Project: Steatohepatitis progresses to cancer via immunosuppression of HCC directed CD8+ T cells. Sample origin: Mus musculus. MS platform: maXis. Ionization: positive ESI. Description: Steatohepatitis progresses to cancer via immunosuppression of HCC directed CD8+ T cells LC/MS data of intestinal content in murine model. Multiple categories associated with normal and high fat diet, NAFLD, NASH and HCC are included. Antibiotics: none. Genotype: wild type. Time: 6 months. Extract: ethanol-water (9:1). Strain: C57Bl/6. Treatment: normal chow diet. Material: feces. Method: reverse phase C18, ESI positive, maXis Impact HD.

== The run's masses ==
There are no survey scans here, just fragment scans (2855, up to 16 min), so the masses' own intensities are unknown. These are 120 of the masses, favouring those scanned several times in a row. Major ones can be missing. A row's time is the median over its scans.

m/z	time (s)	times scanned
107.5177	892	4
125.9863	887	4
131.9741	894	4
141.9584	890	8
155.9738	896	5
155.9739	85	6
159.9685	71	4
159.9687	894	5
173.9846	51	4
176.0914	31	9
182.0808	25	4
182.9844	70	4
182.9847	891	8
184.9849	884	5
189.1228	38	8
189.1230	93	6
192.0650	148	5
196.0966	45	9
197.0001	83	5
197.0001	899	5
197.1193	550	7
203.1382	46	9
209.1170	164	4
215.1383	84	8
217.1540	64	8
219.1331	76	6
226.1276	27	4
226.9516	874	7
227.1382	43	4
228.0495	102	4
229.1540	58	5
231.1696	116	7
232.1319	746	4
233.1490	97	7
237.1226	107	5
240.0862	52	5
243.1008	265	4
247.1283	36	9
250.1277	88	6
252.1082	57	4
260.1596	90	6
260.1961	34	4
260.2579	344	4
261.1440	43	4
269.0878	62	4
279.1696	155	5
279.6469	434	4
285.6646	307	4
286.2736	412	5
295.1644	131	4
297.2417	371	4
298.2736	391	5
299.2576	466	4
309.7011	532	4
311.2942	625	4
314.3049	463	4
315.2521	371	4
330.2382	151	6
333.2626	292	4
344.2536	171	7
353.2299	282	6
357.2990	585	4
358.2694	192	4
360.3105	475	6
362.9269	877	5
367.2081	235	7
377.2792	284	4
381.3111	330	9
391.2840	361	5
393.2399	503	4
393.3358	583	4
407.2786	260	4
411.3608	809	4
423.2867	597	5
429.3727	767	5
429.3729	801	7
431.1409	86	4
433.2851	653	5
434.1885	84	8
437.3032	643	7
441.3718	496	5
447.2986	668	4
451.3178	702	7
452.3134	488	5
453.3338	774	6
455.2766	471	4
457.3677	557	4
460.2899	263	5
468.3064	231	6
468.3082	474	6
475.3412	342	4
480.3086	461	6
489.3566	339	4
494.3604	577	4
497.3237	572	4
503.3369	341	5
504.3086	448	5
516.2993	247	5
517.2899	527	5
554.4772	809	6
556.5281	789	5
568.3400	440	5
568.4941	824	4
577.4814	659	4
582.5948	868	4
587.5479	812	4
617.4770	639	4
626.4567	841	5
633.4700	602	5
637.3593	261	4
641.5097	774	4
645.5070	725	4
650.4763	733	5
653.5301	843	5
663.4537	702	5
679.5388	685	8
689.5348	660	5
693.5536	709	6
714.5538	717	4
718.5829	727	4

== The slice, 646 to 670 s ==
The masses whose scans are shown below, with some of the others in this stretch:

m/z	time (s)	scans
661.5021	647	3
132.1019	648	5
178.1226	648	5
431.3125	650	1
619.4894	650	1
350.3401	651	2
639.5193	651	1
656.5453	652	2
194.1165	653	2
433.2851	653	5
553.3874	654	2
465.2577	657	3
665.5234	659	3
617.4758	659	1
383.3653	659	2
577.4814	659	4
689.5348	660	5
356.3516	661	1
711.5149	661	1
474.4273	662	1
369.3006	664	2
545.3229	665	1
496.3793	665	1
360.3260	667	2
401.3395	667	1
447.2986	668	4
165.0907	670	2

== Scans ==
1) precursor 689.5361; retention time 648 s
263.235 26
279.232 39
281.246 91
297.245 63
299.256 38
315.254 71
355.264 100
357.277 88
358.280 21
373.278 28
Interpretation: Best ion formula, uncertain: C42H73O7+. This scan alone may not settle the call. (p = 0.82).
Assigned peaks:
m/z 279.232 C18H31O2+
m/z 281.246 C18H33O2+
m/z 315.254 C18H35O4+
m/z 355.264 C24H35O2+
m/z 357.277 C24H37O2+

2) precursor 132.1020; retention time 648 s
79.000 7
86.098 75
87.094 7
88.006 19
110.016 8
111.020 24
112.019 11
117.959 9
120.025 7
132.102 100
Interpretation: Composition C6H14NO2+; not identified further. This scan alone may not settle the call.

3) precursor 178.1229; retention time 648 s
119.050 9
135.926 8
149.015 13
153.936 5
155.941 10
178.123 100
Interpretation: Composition C11H16NO+; not identified further. This scan alone may not settle the call.

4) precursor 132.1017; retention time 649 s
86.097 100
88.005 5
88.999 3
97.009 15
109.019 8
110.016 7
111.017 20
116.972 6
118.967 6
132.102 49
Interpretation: Tentatively Leucine, CC(C)CC(N)C(=O)O or a related isomer (C6H13NO2, [M+H]+). This scan alone may not settle the call. (p = 0.55).
Assigned peaks:
m/z 86.097 C5H12N+ loss of CH2O2
m/z 132.102 precursor

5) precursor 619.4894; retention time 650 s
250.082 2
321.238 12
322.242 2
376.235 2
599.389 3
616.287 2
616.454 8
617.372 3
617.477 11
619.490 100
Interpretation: Best ion formula, uncertain: C38H67O6+. This scan alone may not settle the call.

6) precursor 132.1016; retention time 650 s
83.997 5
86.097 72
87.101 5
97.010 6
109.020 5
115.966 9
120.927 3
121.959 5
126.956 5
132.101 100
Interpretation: Tentatively Leucine, CC(C)CC(N)C(=O)O or a related isomer (C6H13NO2, [M+H]+). (p = 0.51). Class: Carboxylic acids and derivatives.
Assigned peaks:
m/z 86.097 C5H12N+ loss of CH2O2
m/z 132.101 precursor

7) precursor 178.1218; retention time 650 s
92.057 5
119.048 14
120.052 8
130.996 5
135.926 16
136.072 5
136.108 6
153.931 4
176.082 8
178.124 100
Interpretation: Best ion formula, uncertain: C11H16NO+.

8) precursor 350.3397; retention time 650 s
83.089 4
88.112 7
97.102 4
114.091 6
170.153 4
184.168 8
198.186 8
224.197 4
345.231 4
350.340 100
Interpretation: [M+H]+ of C23H43NO; probably amylamine-C18:2, CCCCCC=CCC=CCCCCCCCC(=O)NCCCCC or a near isomer.

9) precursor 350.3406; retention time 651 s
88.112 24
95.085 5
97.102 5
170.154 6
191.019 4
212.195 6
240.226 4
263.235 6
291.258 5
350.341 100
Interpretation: [M+H]+ of C23H43NO; probably amylamine-C18:2, CCCCCC=CCC=CCCCCCCCC(=O)NCCCCC or a near isomer.

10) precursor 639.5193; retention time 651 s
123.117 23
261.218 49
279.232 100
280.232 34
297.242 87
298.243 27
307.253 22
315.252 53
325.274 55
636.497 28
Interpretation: By mass alone: 123.117 C9H15+.

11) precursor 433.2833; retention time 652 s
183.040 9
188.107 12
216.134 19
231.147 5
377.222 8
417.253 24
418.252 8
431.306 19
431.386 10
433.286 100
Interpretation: Likely formula C28H36N2O2 ([M+H]+, ion C28H37N2O2+).

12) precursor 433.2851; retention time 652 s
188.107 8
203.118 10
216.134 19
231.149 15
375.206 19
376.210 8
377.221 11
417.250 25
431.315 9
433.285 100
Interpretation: Best ion formula, uncertain: C28H37N2O2+.

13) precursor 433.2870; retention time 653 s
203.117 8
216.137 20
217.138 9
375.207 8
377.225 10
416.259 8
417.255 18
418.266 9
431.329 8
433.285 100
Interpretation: Precursor loses C4H8 to 377.225.

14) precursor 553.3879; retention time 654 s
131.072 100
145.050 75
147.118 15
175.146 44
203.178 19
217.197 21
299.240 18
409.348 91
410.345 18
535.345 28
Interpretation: Best ion formula, uncertain: C35H53O5+. This scan alone may not settle the call.

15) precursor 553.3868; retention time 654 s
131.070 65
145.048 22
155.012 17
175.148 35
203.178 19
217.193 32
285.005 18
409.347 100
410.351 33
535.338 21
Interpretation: Best ion formula, uncertain: C35H53O5+. (p = 0.79).
Assigned peaks:
m/z 131.070 C6H11O3+
m/z 175.148 C13H19+
m/z 409.347 C29H45O+ loss of C6H8O4

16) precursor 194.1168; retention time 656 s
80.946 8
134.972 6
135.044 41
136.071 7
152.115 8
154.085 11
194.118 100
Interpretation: Best ion formula, uncertain: C11H16NO2+. (p = 0.87).
Assigned peaks:
m/z 135.044 C8H7O2+ loss of C3H9N
m/z 194.118 precursor

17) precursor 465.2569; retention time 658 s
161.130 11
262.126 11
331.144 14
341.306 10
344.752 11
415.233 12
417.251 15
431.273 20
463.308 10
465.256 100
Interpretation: Not annotated.

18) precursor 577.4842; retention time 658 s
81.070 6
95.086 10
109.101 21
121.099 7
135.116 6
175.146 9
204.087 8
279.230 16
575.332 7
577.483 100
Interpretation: Best ion formula, uncertain: C36H65O5+. This scan alone may not settle the call.

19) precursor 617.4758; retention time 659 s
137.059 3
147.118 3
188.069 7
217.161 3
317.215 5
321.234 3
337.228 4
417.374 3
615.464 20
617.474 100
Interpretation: Best ion formula, uncertain: C36H66NaO6+. This scan alone may not settle the call.

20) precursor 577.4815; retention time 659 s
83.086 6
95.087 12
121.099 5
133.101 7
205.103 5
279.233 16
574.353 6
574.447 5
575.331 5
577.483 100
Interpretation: Best ion formula, uncertain: C36H65O5+.

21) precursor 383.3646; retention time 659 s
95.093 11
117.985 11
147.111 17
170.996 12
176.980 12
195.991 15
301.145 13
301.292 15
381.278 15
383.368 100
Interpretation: Best ion formula, uncertain: C28H47+. This scan alone may not settle the call. Some main peaks are unassigned, so the spectrum may be mixed.

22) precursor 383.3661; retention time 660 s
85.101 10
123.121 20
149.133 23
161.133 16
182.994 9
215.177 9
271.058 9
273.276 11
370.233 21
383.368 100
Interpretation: Best ion formula, uncertain: C28H47+.

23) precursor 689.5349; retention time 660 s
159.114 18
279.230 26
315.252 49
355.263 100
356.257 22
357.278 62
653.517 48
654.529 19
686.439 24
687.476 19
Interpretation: Best ion formula, uncertain: C42H73O7+. This scan alone may not settle the call. (p = 0.88).
Assigned peaks:
m/z 279.230 C18H31O2+
m/z 315.252 C18H35O4+
m/z 355.263 C24H35O2+
m/z 357.278 C24H37O2+
m/z 653.517 C42H69O5+ loss of 2 H2O

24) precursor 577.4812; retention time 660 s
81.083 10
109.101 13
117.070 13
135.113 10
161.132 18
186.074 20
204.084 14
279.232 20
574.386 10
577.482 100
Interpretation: Best ion formula, uncertain: C36H65O5+.

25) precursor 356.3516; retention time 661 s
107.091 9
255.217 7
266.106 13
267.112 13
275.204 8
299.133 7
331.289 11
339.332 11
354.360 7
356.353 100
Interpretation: Best ion formula, uncertain: C22H46NO2+.

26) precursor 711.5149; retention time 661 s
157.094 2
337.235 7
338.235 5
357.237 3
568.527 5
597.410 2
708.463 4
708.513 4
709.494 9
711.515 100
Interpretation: Best ion formula, uncertain: C42H72NaO7+. This ion alone may not settle the call.

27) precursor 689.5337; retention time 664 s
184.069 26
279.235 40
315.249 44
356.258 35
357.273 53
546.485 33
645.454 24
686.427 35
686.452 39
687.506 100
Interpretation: Best ion formula, uncertain: C42H73O7+. This scan alone may not settle the call. Some main peaks are unassigned, so the spectrum may be mixed.

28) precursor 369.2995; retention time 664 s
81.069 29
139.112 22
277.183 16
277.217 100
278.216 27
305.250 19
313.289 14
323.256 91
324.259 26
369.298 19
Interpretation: No annotation.

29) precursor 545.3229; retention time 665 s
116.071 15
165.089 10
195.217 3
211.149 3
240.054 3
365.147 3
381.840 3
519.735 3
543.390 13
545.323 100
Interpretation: By mass alone: 116.071 C5H10NO2+.

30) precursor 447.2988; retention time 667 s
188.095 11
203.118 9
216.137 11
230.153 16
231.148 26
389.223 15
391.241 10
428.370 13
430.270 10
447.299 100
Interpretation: Best ion formula, uncertain: C29H39N2O2+.

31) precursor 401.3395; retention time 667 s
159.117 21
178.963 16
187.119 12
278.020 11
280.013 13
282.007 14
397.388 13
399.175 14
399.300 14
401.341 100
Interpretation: Composition C27H45O2+; not identified further. Some main peaks are unassigned, so the spectrum may be mixed.

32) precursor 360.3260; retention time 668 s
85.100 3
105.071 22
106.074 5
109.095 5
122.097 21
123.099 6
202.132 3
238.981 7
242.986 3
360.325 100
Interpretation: Likely formula C24H41NO ([M+H]+, ion C24H42NO+).

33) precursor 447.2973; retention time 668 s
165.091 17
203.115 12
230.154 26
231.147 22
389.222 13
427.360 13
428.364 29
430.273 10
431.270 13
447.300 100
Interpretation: Precursor loses NH3 to 430.273.

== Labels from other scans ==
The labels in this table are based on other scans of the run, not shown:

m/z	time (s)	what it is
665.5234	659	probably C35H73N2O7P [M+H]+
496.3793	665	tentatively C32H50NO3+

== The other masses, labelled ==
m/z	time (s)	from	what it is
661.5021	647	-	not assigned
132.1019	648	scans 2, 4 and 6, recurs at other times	tentatively Leucine or an isomer, C6H13NO2 [M+H]+ (perhaps background, or a peak's tail)
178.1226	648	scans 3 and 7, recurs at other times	probably C11H16NO+ (perhaps background, or a peak's tail)
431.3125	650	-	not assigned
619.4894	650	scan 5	tentatively C38H67O6+
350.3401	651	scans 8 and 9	likely amylamine-C18:2 or an isomer, C23H43NO [M+H]+
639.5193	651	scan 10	not assigned
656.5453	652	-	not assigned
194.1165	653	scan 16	tentatively C11H16NO2+
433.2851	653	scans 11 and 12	probably C28H36N2O2 [M+H]+
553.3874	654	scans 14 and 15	tentatively C35H53O5+
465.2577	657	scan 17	not assigned
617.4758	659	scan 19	tentatively C36H66NaO6+
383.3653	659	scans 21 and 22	tentatively C28H47+ (the spectrum may be mixed)
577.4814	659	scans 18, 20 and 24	tentatively C36H65O5+
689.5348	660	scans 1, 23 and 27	tentatively C42H73O7+
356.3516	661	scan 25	tentatively C22H46NO2+
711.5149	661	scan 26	tentatively C42H72NaO7+
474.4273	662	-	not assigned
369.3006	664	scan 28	not assigned
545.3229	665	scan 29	not assigned
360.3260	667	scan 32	probably C24H41NO [M+H]+
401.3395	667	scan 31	probably C27H45O2+ (the spectrum may be mixed)
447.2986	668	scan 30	tentatively C29H39N2O2+
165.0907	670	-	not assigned